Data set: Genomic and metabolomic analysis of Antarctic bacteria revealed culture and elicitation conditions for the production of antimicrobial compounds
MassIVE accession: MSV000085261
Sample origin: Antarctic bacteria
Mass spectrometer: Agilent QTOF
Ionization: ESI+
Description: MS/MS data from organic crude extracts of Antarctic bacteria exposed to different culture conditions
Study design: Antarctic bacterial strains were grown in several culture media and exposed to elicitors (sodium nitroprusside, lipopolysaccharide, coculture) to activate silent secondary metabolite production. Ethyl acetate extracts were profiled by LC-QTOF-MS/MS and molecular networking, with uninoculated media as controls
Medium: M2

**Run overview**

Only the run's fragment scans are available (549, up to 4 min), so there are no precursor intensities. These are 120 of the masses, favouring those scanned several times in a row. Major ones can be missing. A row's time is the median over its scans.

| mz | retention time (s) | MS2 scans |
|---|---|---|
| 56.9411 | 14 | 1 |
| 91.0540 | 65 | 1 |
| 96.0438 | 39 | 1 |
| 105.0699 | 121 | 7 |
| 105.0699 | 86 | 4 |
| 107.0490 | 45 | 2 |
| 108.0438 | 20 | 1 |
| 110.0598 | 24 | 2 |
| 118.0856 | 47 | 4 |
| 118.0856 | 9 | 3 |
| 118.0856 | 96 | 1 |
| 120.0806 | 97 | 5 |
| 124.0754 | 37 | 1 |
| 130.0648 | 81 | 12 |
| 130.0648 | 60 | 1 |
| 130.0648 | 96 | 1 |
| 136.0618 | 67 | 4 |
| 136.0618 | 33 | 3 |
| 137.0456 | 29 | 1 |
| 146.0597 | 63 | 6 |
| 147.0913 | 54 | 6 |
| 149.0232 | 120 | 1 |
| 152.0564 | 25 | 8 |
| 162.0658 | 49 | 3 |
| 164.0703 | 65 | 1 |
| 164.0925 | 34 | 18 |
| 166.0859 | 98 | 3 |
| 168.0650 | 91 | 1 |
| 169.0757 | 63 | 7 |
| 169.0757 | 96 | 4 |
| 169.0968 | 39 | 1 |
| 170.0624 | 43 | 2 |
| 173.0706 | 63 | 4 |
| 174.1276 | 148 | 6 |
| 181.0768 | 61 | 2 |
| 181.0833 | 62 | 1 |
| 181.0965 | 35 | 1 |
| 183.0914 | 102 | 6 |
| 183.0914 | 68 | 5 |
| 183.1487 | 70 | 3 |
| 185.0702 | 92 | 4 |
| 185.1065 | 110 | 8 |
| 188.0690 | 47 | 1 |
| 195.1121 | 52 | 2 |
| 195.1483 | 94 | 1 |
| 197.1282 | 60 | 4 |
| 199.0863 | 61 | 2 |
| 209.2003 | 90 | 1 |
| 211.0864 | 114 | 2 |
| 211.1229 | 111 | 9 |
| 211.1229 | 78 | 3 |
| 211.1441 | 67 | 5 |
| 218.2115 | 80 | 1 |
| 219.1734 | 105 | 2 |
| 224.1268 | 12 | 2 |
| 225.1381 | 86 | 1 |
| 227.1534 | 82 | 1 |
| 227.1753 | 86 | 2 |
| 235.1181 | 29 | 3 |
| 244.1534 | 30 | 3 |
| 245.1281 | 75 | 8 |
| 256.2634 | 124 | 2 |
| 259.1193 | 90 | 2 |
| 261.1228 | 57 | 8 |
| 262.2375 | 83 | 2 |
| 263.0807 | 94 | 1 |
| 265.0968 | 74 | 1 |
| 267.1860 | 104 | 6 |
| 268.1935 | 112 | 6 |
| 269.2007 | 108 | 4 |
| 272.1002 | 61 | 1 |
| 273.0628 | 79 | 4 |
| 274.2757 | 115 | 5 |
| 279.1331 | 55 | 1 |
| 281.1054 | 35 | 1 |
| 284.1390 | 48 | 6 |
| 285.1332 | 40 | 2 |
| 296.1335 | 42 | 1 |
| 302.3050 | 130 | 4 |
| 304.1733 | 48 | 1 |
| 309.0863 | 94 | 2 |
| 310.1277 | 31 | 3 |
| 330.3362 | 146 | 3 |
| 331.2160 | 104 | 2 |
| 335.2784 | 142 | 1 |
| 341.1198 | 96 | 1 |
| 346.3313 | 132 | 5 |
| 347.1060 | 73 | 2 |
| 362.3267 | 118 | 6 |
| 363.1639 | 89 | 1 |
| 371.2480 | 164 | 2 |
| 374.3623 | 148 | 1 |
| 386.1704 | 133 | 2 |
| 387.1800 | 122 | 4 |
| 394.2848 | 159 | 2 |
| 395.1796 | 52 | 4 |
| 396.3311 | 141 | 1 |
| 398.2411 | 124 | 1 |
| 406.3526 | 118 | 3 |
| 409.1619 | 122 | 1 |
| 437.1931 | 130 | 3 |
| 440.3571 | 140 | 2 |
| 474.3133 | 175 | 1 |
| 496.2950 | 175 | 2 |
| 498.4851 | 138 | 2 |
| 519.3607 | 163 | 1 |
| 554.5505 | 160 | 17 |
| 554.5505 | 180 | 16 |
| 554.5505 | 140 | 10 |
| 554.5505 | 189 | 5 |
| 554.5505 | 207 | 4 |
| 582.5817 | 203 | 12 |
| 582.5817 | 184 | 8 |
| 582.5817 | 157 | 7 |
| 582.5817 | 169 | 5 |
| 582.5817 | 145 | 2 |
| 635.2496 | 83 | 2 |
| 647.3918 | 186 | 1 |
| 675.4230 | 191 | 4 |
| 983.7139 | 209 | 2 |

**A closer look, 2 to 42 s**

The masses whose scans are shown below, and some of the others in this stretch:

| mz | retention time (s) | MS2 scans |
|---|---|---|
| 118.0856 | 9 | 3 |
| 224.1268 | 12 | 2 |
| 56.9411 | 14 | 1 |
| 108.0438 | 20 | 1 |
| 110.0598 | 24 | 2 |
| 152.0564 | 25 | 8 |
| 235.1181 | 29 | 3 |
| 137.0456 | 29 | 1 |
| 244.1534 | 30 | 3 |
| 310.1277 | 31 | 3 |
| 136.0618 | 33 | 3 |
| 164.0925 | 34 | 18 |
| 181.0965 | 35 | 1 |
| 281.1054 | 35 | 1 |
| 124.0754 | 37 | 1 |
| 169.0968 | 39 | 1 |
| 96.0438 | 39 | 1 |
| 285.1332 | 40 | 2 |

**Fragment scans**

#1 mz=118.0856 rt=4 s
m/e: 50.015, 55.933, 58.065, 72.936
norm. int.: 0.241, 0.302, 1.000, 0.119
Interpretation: Neutral losses: C2H4O2 to 58.065. Best ion formula, uncertain: C5H12NO2+.

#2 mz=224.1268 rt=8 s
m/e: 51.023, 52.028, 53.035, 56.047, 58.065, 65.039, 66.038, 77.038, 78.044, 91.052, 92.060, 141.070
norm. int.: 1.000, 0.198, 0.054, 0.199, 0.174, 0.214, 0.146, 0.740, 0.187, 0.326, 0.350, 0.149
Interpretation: Composition C12H18NO3+; not identified further. This scan alone may not settle the call.

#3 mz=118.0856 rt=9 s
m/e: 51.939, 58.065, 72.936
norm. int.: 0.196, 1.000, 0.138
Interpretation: Neutral losses: C2H4O2 to 58.065. Composition C5H12NO2+; not identified further.

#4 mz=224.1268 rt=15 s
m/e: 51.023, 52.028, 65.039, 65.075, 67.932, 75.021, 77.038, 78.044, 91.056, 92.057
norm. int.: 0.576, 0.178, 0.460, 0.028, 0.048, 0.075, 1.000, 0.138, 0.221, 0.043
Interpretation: Composition C12H18NO3+; not identified further. This scan alone may not settle the call.

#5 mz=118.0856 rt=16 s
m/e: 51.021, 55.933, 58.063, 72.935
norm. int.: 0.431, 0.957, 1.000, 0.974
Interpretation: Peaks explained: 58.063 C3H8N+, 51.021 C4H3+. Composition C5H12NO2+; not identified further. Much of the strong signal is not assigned to this ion.

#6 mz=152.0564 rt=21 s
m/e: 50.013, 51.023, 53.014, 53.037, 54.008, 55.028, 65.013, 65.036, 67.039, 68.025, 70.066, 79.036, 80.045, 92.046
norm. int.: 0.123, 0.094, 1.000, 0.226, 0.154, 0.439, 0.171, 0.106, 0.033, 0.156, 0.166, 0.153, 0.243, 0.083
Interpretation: Peaks explained: 65.013 C3HN2+, 55.028 C2H3N2+, 53.014 C2HN2+. Composition C5H6N5O+; not identified further.

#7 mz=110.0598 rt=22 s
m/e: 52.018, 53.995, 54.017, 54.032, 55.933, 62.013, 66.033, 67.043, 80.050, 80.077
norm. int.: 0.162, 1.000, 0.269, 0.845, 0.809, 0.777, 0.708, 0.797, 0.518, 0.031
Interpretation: Neutral losses: CH2O to 80.050. Assigned ions: 80.050 C5H6N+, 66.033 C4H4N+, 52.018 C3H2N+. C6H8NO+; most likely C6H7NO as [M+H]+. No structure assigned. Much of the strong signal is not assigned to this ion.

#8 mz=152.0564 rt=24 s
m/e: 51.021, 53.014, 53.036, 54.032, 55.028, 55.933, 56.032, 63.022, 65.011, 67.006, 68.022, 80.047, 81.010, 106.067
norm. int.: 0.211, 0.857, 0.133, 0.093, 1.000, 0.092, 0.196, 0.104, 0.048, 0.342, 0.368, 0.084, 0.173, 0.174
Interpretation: Composition C5H6N5O+; not identified further. This scan alone may not settle the call.

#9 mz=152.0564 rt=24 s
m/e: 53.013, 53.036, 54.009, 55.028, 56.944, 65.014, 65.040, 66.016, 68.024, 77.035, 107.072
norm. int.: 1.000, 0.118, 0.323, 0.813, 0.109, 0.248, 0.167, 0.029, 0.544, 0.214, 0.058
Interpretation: Assigned product ions: 65.014 C3HN2+, 55.028 C2H3N2+, 53.013 C2HN2+. Composition C5H6N5O+; not identified further.

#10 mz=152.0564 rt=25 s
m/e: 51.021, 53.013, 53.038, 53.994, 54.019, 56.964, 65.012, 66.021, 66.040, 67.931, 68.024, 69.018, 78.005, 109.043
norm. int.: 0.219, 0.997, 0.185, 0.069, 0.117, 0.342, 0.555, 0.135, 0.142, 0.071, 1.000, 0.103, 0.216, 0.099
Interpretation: Peaks explained: 65.012 C3HN2+, 53.013 C2HN2+. Composition C5H6N5O+; not identified further.

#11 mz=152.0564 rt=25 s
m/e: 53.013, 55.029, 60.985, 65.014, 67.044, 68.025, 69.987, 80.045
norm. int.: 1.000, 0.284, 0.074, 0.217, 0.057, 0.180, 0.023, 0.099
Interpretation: Assigned product ions: 55.029 C2H3N2+, 53.013 C2HN2+. Composition C5H6N5O+; not identified further.

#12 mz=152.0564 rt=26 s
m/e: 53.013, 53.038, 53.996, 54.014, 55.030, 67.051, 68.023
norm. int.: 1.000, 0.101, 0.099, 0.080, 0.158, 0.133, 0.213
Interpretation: Fragment formulas: 55.030 C2H3N2+, 53.996 C2NO+, 53.013 C2HN2+. Composition C5H6N5O+; not identified further.

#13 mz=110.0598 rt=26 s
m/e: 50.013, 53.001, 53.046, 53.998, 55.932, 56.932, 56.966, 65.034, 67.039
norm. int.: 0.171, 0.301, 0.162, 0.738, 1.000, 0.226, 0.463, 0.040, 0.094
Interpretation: Neutral losses: C4H8 to 53.998. Composition C6H8NO+; not identified further. This scan alone may not settle the call. Much of the strong signal is not assigned to this ion.

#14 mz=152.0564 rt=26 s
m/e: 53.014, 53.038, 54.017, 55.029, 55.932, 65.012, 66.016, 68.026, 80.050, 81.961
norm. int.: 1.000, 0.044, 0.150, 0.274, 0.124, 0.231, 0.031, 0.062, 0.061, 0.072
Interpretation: Assigned ions: 65.012 C3HN2+, 55.029 C2H3N2+, 53.014 C2HN2+. Composition C5H6N5O+; not identified further.

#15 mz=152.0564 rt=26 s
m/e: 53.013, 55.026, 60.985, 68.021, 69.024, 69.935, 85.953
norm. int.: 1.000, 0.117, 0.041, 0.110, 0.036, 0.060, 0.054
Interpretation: Composition C5H6N5O+; not identified further. This scan alone may not settle the call.

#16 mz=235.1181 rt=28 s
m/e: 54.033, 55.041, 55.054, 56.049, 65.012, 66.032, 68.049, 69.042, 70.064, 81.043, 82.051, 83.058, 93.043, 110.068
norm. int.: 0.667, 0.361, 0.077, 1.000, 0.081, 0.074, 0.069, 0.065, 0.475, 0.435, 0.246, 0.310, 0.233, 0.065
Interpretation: Fragments: 81.043 C4H5N2+, 70.064 C4H8N+, 56.049 C3H6N+, 54.033 C3H4N+. [M+H]+ of C11H14N4O2; a weak lead is Cyclo(his-pro), O=C1C(Cc2cnc[nH]2)N=C(O)C2CCCN12 or something close to it.
Possible structures for C11H14N4O2 [M+H]+ (probability): Cyclo(his-pro), O=C1C(Cc2cnc[nH]2)N=C(O)C2CCCN12 (35%); none of these (65%)

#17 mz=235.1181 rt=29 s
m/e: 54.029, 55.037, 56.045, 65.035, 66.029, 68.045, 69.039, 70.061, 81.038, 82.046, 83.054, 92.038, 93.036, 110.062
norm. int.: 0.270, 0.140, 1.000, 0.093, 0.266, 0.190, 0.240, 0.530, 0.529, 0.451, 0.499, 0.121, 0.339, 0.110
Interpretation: Composition C11H15N4O2+; not identified further. This scan alone may not settle the call. Much of the strong signal is not assigned to this ion.

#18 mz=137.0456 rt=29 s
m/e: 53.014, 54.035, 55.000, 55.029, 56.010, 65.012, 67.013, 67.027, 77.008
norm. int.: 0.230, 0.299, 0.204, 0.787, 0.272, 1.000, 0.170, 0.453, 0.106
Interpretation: C5H5N4O+; most likely C5H4N4O as [M+H]+. No structure assigned. This scan alone may not settle the call.

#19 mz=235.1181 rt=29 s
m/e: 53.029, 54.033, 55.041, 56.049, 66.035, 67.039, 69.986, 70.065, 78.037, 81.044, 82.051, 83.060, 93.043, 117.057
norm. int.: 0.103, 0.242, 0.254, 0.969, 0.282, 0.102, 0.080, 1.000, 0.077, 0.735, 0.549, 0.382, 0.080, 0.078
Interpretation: Fragments: 81.044 C4H5N2+, 70.065 C4H8N+, 56.049 C3H6N+. [M+H]+ of C11H14N4O2; a weak lead is Cyclo(his-pro), O=C1C(Cc2cnc[nH]2)N=C(O)C2CCCN12 or something close to it. Likely class: Carboxylic acids and derivatives.
Possible structures for C11H14N4O2 [M+H]+ (probability): Cyclo(his-pro), O=C1C(Cc2cnc[nH]2)N=C(O)C2CCCN12 (35%); none of these (65%)

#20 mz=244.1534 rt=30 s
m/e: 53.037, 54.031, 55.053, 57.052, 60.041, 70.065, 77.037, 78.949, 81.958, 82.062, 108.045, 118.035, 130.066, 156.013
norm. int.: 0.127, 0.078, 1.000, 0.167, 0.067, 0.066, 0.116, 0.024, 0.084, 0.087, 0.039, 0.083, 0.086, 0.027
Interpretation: Best ion formula, uncertain: C12H22NO4+.

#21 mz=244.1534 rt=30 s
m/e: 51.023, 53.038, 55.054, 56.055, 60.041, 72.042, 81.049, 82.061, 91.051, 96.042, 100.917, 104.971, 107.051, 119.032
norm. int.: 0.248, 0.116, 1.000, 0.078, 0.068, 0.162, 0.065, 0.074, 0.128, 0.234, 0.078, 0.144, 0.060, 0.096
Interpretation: Peaks explained: 119.032 C4H7O4+, 55.054 C4H7+, 53.038 C4H5+, 51.023 C4H3+. Composition C12H22NO4+; not identified further.

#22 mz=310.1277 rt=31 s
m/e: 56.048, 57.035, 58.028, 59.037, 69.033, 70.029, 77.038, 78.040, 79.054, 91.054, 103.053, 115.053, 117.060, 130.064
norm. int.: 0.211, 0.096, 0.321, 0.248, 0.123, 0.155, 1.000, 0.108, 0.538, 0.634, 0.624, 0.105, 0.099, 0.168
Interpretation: Neutral losses: C6H12O6 to 130.064. Fragment formulas: 91.054 C7H7+, 77.038 C6H5+. Best ion formula, uncertain: C15H20NO6+.

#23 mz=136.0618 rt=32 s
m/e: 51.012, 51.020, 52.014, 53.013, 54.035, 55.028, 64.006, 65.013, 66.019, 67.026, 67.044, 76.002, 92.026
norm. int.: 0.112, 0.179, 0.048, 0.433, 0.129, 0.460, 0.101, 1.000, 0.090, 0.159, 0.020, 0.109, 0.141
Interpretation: Fragment formulas: 65.013 C3HN2+, 55.028 C2H3N2+, 53.013 C2HN2+. Composition C5H6N5+; not identified further.

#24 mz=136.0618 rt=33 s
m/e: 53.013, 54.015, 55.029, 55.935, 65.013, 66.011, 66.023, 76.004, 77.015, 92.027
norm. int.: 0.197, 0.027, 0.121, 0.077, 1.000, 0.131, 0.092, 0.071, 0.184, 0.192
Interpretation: Peaks explained: 65.013 C3HN2+, 55.029 C2H3N2+, 53.013 C2HN2+. Composition C5H6N5+; not identified further.

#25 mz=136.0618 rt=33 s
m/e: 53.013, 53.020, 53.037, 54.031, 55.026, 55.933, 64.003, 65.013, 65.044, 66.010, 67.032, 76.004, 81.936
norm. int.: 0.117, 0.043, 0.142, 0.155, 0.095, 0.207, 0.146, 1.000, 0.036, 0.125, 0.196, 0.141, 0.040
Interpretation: Composition C5H6N5+; not identified further. This scan alone may not settle the call.

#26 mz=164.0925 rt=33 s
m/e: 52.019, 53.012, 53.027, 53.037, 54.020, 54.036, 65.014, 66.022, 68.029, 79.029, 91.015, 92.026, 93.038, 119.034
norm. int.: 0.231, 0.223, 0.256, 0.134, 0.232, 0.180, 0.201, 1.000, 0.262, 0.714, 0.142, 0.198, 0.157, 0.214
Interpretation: Fragment formulas: 79.029 C4H3N2+, 52.019 C3H2N+. C7H10N5+; most likely C7H9N5 as [M+H]+. No structure assigned.
Possible structures for C7H9N5 [M+H]+ (probability): 6-dimethylaminopurine, CN(C)c1ncnc2nc[nH]c12 (45%); none of these (55%)

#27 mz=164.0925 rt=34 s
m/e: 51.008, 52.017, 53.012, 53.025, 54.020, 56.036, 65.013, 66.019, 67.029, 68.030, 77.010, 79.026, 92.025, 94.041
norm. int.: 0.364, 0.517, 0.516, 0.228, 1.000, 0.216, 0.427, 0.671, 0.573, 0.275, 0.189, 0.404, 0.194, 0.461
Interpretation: Fragments: 67.029 C3H3N2+, 53.012 C2HN2+, 52.017 C3H2N+. C7H10N5+; most likely C7H9N5 as [M+H]+. No structure assigned.
Possible structures for C7H9N5 [M+H]+ (probability): 6-dimethylaminopurine, CN(C)c1ncnc2nc[nH]c12 (19%); N-ethyl-7H-purin-6-amine, CCNc1ncnc2nc[nH]c12 (4%); none of these (77%)

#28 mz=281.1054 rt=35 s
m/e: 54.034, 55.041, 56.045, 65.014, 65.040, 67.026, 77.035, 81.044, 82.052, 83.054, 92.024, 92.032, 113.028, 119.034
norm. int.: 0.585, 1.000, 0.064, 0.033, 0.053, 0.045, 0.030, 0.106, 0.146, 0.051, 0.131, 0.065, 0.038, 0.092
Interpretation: Tentatively Quinoline, c1ccc2ncccc2c1 (C9H7N, [2M+Na]+). Another ion of the same compound would help confirm this.

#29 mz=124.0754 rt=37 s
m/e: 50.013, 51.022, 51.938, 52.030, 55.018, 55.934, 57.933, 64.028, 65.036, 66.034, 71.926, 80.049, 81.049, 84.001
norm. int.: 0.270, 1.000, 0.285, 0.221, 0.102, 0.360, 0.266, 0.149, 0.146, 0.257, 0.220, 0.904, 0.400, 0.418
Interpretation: C7H10NO+; most likely C7H9NO as [M+H]+. No structure assigned. Much of the strong signal is not assigned to this ion.

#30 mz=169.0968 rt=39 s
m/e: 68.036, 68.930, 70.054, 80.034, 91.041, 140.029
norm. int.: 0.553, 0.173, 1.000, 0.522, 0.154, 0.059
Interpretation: Best ion formula, uncertain: C8H13N2O2+.

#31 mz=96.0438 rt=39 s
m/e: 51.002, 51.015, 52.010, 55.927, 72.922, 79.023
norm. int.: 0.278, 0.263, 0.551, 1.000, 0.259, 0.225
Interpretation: Best ion formula, uncertain: C5H6NO+. Much of the strong signal is not assigned to this ion.

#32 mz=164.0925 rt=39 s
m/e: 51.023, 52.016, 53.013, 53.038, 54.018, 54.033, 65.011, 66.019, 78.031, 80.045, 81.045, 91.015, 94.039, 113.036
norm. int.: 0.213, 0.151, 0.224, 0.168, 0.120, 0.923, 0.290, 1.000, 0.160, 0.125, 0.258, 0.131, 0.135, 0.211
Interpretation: Composition C7H10N5+; not identified further. This scan alone may not settle the call. Much of the strong signal is not assigned to this ion.

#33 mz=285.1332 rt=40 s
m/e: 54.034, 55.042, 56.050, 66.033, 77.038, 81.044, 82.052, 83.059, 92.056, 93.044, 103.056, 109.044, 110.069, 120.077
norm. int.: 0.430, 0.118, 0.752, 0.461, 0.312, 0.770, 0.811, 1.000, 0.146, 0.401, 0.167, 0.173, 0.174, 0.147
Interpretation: By mass alone: 56.050 C3H6N+, 54.034 C3H4N+. Tentative formulas, best first: C15H17N4O2+, score 0.48. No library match.

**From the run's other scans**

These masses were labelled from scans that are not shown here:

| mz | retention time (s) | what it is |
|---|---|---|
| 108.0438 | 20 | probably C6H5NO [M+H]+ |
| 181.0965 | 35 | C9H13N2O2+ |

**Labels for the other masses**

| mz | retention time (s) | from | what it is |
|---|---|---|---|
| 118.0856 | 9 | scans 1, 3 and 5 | tentatively C5H12NO2+ |
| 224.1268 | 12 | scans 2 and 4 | probably C12H18NO3+ |
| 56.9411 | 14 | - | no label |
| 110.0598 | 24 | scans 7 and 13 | probably C6H7NO [M+H]+ (the spectrum may be mixed) |
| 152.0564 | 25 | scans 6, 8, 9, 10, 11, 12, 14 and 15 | C5H6N5O+ |
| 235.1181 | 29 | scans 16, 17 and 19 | tentatively Cyclo(his-pro) or an isomer, C11H14N4O2 [M+H]+ |
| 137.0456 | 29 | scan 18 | probably C5H4N4O [M+H]+ |
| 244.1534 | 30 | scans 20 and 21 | tentatively C12H22NO4+ |
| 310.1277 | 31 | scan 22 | tentatively C15H20NO6+ |
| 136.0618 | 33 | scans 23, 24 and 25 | C5H6N5+ |
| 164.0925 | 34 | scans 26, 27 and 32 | probably C7H9N5 [M+H]+ |
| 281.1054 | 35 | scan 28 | tentatively Quinoline, C9H7N [2M+Na]+ |
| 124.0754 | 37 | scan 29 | probably C7H9NO [M+H]+ (the spectrum may be mixed) |
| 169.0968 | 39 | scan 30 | tentatively C8H13N2O2+ |
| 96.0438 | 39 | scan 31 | tentatively C5H6NO+ (the spectrum may be mixed) |
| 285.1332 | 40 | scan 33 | no label |